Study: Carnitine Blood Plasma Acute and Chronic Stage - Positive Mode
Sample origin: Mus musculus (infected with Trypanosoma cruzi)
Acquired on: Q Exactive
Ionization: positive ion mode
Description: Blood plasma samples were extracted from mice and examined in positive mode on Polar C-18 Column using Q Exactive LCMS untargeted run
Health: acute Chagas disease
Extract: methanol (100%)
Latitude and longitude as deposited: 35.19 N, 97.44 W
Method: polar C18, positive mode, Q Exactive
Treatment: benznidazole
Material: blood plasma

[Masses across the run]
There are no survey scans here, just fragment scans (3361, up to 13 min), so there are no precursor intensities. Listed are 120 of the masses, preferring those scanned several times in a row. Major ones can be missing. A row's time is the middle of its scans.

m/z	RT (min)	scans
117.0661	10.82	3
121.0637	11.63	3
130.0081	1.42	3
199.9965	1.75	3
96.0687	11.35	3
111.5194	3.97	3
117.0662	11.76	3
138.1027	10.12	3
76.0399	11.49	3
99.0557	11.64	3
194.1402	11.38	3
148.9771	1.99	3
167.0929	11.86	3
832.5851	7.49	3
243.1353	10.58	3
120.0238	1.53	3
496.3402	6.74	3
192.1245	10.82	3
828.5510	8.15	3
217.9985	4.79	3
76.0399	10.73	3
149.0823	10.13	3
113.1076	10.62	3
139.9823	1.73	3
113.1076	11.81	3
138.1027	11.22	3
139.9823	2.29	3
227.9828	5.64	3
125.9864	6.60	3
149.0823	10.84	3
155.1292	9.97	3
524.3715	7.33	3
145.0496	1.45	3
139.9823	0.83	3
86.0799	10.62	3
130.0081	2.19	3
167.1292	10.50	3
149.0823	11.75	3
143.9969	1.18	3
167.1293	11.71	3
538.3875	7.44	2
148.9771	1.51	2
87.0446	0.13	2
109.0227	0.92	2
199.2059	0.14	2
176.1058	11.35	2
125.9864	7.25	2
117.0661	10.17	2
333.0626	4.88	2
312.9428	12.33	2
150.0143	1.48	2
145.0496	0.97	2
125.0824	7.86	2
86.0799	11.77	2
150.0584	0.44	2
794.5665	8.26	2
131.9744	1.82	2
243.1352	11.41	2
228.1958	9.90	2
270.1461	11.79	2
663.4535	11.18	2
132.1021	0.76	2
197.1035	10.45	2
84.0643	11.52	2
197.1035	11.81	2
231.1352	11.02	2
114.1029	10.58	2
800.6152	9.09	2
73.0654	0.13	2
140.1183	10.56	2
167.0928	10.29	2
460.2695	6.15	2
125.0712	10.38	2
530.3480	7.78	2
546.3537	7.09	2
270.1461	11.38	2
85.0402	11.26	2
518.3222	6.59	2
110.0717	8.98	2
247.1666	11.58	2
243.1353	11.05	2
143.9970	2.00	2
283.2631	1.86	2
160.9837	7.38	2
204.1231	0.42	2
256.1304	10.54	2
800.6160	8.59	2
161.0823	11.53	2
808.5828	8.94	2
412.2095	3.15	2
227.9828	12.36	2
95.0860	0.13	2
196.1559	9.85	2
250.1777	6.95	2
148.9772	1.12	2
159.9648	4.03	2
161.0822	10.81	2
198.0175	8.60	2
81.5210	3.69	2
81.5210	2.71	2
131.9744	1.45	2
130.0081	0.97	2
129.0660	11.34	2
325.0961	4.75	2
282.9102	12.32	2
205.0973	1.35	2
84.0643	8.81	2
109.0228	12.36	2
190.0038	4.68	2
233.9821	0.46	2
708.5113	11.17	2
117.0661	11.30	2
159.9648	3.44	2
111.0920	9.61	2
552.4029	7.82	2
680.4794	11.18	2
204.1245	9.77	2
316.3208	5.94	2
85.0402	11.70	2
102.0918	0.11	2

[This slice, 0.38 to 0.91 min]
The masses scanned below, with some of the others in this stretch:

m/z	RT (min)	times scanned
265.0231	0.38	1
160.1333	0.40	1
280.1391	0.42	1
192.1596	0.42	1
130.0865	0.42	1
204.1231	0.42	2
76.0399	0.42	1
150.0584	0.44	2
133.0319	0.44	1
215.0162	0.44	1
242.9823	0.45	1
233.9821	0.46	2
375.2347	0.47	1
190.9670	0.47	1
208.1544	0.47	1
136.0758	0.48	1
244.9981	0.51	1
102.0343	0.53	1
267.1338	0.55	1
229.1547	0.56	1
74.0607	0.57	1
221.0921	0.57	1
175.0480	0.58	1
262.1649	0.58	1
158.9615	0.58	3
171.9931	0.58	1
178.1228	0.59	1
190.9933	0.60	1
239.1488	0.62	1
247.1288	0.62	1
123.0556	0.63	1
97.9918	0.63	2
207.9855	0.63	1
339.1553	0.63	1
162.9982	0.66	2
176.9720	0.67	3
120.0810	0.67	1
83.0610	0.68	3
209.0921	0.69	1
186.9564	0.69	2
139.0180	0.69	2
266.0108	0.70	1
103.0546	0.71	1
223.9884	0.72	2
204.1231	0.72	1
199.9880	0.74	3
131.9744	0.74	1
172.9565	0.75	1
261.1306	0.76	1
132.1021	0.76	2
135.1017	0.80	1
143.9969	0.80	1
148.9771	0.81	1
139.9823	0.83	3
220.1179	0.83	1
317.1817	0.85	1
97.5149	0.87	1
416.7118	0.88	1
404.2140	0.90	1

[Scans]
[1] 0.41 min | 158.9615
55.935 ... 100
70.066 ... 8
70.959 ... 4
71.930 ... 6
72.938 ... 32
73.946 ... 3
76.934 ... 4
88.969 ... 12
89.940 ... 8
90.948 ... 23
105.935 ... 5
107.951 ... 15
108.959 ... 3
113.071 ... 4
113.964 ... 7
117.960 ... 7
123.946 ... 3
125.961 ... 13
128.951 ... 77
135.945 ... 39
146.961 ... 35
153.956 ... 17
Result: Reads as salt cluster ion.

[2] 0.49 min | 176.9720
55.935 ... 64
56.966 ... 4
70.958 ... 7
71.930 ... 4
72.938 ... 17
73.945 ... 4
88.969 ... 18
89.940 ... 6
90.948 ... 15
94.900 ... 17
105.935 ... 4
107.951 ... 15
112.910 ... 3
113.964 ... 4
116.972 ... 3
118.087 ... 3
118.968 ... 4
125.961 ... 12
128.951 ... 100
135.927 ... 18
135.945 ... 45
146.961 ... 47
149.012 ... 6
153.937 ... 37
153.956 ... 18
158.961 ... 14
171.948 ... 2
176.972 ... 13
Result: Reads as inorganic or metal-containing ion.

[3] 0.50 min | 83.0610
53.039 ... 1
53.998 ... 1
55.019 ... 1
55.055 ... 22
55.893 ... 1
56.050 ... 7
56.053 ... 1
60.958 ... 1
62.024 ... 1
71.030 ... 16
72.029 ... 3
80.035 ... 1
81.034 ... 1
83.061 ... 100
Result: Neutral losses: HCN to 56.050. By mass alone: 56.050 C3H6N+, 55.055 C4H7+.

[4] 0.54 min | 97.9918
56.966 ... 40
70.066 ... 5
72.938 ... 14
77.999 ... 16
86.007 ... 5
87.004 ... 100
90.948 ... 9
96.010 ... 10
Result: Reads as magnesium adduct ion (MgC2H4NS+).

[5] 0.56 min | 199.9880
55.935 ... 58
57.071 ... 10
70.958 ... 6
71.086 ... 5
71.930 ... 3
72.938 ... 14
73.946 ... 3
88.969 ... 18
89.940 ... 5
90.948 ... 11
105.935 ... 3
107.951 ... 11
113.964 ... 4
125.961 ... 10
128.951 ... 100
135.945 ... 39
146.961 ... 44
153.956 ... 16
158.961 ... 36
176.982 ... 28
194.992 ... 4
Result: Reads as inorganic or metal-containing ion.

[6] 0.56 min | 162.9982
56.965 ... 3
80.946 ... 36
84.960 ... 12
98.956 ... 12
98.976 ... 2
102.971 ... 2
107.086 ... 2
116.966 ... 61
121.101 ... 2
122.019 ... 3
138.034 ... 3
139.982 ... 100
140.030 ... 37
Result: Reads as inorganic or metal-containing ion. A better scan would help confirm this.

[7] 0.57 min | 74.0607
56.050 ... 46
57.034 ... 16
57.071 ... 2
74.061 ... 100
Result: Best ion formula, uncertain: C3H8NO+.
Ranked candidates for C3H7NO [M+H]+:
- 2-aminoprop-2-en-1-ol, C=C(N)CO 0.15
- N-Methylacetamide, CNC(C)=O 0.11
- Propanamide, CCC(N)=O 0.09
- 3-aminoprop-2-en-1-ol, NC=CCO 0.08
- Aminoacetone, CC(=O)CN 0.07
- not listed 0.50
Peak assignments:
- 56.050: C3H6N+ (H2O lost)
- 57.034: C3H5O+ (NH3 lost)
- 74.061: C3H8NO+ (precursor)

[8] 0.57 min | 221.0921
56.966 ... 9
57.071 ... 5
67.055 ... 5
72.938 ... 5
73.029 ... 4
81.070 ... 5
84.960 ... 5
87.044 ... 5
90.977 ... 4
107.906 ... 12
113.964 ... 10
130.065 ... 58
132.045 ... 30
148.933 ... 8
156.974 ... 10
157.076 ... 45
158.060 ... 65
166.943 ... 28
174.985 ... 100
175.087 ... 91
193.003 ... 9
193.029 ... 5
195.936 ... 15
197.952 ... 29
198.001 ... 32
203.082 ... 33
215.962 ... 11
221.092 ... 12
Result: Likely formula C11H12N2O3 ([M+H]+, ion C11H13N2O3+).
Ranked candidates for C11H12N2O3 [M+H]+:
- Oxindolylalanine, NC(CC1C(=O)Nc2ccccc21)C(=O)O 0.39
- 2-amino-3-(3-hydroxyindol-3-yl)propanoic acid, NC(CC1(O)C=Nc2ccccc21)C(=O)O 0.09
- O=CC1CC2(O)c3ccccc3NC2(O)N1 0.08
- not listed 0.44
Peak assignments:
- 57.071: C4H9+
- 67.055: C5H7+
- 73.029: C3H5O2+
- 81.070: C6H9+
- 87.044: C4H7O2+
- 130.065: C9H8N+ (C2H5NO3 lost)
- 132.045: C8H6NO+ (C3H7NO2 lost)
- 157.076: C10H9N2+ (CH2O2 + H2O lost)
- 158.060: C10H8NO+ (CH5NO2 lost)
- 175.087: C10H11N2O+ (CH2O2 lost)
- 203.082: C11H11N2O2+ (H2O lost)
- 221.092: C11H13N2O3+ (precursor)

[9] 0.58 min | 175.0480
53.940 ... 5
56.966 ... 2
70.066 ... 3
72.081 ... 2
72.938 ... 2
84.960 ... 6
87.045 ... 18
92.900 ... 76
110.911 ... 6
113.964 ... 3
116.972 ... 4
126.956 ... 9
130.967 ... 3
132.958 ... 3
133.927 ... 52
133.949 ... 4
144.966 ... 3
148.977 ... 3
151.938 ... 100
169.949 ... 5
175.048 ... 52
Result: The ion is C7H8N2NaO2+. This ion alone may not settle the call. Some main peaks are unassigned, so the spectrum may be mixed.

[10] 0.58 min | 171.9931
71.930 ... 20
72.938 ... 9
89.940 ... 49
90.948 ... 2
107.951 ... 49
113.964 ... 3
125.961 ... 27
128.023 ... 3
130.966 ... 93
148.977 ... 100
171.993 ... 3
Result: Reads as inorganic or metal-containing ion.

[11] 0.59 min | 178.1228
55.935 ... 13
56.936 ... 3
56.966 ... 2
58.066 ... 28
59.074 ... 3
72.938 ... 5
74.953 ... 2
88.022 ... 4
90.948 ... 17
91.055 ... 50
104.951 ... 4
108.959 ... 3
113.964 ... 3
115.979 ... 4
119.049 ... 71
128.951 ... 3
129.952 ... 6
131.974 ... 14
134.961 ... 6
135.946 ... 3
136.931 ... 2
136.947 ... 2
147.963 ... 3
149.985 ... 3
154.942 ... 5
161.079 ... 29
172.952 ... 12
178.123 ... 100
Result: Likely formula C11H15NO ([M+H]+, ion C11H16NO+).
Peak assignments:
- 58.066: C3H8N+
- 91.055: C7H7+ (C4H9NO lost)
- 119.049: C8H7O+ (C3H9N lost)
- 178.123: C11H16NO+ (precursor)

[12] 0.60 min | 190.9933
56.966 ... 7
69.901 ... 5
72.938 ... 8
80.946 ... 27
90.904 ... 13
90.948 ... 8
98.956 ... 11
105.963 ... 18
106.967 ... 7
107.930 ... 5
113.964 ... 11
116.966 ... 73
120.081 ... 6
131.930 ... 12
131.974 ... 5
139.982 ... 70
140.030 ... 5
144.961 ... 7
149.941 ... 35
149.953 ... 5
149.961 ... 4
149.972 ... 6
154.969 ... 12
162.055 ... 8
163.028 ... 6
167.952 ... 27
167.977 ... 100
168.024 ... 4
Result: Reads as inorganic or metal-containing ion.

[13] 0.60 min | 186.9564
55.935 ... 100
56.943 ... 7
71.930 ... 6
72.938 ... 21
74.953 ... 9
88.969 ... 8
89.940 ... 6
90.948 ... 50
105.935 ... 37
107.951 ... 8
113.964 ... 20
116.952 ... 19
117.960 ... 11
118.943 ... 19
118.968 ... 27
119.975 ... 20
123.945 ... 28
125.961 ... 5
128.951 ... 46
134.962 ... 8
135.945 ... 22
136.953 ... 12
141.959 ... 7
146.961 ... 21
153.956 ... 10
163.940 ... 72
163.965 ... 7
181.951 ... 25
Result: Reads as inorganic or metal-containing ion.

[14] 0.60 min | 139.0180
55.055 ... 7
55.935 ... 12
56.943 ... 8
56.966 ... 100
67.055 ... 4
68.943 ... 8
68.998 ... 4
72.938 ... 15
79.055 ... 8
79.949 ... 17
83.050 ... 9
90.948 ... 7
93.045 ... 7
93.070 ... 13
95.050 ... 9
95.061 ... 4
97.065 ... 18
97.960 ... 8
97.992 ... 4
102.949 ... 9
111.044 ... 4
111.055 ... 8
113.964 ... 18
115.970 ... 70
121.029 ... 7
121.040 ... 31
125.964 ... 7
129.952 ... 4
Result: Reads as inorganic or metal-containing ion. A better scan would help confirm this.

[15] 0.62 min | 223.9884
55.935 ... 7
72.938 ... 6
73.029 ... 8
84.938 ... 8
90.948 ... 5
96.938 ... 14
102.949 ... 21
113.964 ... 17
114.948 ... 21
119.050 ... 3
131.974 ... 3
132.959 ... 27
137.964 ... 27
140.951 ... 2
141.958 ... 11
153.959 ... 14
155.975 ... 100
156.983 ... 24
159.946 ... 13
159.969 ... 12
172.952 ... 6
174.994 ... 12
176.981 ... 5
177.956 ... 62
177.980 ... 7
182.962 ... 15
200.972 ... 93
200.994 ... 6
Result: Reads as inorganic or metal-containing ion.

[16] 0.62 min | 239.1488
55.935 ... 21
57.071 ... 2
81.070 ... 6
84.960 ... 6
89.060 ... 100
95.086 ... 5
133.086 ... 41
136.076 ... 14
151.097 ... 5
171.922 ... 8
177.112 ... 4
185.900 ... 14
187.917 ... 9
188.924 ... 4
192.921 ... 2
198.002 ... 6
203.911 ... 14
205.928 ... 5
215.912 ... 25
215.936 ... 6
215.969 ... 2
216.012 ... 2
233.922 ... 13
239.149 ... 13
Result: [M+H]+ of C10H22O6, probably pentaethylene glycol, OCCOCCOCCOCCOCCO. Class: Organooxygen compounds.
Ranked candidates for C10H22O6 [M+H]+:
- pentaethylene glycol, OCCOCCOCCOCCOCCO 0.79
- not listed 0.21
Peak assignments:
- 81.070: C6H9+
- 89.060: C4H9O2+ (*CCOCCO)
- 95.086: C7H11+
- 133.086: C6H13O3+ (*CCOCCOCCO)
- 151.097: C6H15O4+ (*OCCOCCOCCO)
- 177.112: C8H17O4+ (*CCOCCOCCOCCO)
- 239.149: C10H23O6+ (precursor)

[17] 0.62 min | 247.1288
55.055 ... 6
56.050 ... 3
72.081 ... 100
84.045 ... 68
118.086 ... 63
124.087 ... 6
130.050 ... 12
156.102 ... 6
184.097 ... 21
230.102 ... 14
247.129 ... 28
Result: [M+H]+ of C10H18N2O5, probably gamma-glutamylvaline, CC(C)C(NC(=O)CCC(N)C(=O)O)C(=O)O. Class: Carboxylic acids and derivatives.
Ranked candidates for C10H18N2O5 [M+H]+:
- gamma-glutamylvaline, CC(C)C(NC(=O)CCC(N)C(=O)O)C(=O)O 0.71
- 2-amino-5-[[(1S)-1-carboxybutyl]amino]-5-oxopentanoic acid, CCCC(NC(=O)CCC(N)C(=O)O)C(=O)O 0.04
- not listed 0.25
Peak assignments:
- 55.055: C4H7+
- 72.081: C4H10N+ valine immonium
- 84.045: C4H6NO+
- 118.086: C5H12NO2+ (*NC(C(=O)O)C(C)C)
- 130.050: C5H8NO3+ (*C(=O)CCC(N)C(=O)O)
- 156.102: C8H14NO2+ (C2H5NO3 lost)
- 184.097: C9H14NO3+ (CH5NO2 lost)
- 230.102: C10H16NO5+ (NH3 lost)
- 247.129: C10H19N2O5+ (precursor)

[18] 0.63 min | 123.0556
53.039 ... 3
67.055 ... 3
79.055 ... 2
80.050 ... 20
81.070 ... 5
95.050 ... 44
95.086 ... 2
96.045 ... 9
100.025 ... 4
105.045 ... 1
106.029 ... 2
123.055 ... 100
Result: The ion is C6H7N2O+.

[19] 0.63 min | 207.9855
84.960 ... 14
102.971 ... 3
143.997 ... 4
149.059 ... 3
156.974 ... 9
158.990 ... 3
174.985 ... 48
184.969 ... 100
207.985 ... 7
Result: Reads as inorganic or metal-containing ion.

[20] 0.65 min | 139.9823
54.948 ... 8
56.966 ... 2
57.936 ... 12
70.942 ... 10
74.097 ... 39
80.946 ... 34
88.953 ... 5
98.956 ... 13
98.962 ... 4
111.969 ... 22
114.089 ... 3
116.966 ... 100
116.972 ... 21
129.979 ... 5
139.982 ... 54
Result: Reads as inorganic or metal-containing ion.

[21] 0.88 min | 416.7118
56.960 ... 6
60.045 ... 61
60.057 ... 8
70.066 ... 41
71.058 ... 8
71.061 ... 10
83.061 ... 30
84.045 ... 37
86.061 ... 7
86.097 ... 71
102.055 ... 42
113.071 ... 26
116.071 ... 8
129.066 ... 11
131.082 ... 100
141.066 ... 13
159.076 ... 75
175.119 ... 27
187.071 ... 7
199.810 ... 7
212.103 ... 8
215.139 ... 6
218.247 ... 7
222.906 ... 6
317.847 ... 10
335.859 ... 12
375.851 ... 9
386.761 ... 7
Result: By mass alone: 159.076 C6H11N2O3+, 141.066 C6H9N2O2+, 131.082 C5H11N2O2+, 129.066 C5H9N2O2+, 116.071 C5H10NO2+, 113.071 C5H9N2O+, 102.055 C4H8NO2+, 86.097 C5H12N+, 86.061 C4H8NO+, 84.045 C4H6NO+, 83.061 C4H7N2+, 71.061 C3H7N2+, 70.066 C4H8N+, 60.045 C2H6NO+. Often a marker: 86.097 (leucine or isoleucine immonium), 84.045 (glutamate or glutamine fragment), 70.066 (proline immonium); isomers are possible.

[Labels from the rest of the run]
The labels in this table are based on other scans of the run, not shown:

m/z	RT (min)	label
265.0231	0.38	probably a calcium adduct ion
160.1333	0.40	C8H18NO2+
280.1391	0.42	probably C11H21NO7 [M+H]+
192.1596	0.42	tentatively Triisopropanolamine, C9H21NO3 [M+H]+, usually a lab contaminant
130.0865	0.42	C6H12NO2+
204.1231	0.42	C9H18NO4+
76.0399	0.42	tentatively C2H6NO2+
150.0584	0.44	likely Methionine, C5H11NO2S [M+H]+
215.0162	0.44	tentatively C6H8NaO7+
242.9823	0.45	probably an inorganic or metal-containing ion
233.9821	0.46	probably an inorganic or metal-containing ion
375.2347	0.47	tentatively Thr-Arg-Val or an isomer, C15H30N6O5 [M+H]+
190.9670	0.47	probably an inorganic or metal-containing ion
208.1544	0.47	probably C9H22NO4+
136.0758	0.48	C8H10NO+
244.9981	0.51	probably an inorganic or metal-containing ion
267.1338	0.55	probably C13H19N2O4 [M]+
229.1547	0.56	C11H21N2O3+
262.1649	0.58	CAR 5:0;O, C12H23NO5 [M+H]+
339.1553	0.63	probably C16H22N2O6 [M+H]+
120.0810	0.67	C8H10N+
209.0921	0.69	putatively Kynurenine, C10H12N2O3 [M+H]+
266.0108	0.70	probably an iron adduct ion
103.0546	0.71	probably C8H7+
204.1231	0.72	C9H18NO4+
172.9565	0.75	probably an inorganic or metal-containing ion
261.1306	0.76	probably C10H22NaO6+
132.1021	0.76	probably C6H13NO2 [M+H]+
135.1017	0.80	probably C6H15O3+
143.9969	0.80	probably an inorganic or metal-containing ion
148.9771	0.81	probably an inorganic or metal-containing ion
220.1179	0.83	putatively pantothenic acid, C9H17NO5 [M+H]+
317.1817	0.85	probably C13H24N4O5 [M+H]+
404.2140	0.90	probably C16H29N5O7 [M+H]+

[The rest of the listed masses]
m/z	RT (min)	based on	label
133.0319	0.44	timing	probably [M+H-NH3]+ of the molecule that gives 150.0584 (likely Methionine)
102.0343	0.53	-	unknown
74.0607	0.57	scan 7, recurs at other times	tentatively C3H8NO+ (perhaps background, or a peak's tail)
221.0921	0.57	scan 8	probably C11H12N2O3 [M+H]+
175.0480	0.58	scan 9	probably C7H8N2NaO2+ (the spectrum may be mixed)
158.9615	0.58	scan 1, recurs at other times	probably a salt cluster ion (perhaps background, or a peak's tail)
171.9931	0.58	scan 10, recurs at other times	probably an inorganic or metal-containing ion (perhaps background, or a peak's tail)
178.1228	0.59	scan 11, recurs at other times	probably C11H15NO [M+H]+ (perhaps background, or a peak's tail)
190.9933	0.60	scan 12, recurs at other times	probably an inorganic or metal-containing ion (perhaps background, or a peak's tail)
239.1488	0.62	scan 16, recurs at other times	likely pentaethylene glycol, C10H22O6 [M+H]+, usually a lab contaminant (perhaps background, or a peak's tail)
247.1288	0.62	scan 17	likely gamma-glutamylvaline, C10H18N2O5 [M+H]+
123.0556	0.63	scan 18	probably C6H7N2O+
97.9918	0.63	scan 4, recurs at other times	probably a magnesium adduct ion (perhaps background, or a peak's tail)
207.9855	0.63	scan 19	probably an inorganic or metal-containing ion
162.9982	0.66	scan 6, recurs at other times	probably an inorganic or metal-containing ion (perhaps background, or a peak's tail)
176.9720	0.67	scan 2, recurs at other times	probably an inorganic or metal-containing ion (perhaps background, or a peak's tail)
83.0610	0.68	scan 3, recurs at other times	unknown (perhaps background, or a peak's tail)
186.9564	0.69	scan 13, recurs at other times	probably an inorganic or metal-containing ion (perhaps background, or a peak's tail)
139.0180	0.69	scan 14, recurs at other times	probably an inorganic or metal-containing ion (perhaps background, or a peak's tail)
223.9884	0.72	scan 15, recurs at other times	probably an inorganic or metal-containing ion (perhaps background, or a peak's tail)
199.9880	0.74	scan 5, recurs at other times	probably an inorganic or metal-containing ion (perhaps background, or a peak's tail)
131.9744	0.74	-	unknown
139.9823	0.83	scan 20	probably an inorganic or metal-containing ion
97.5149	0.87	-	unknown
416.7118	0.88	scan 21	unknown

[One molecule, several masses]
- At 0.44 min, 2 masses probably come from one molecule, likely Methionine (C5H11NO2S): 150.0584 [M+H]+ and 133.0319 [M+H-NH3]+.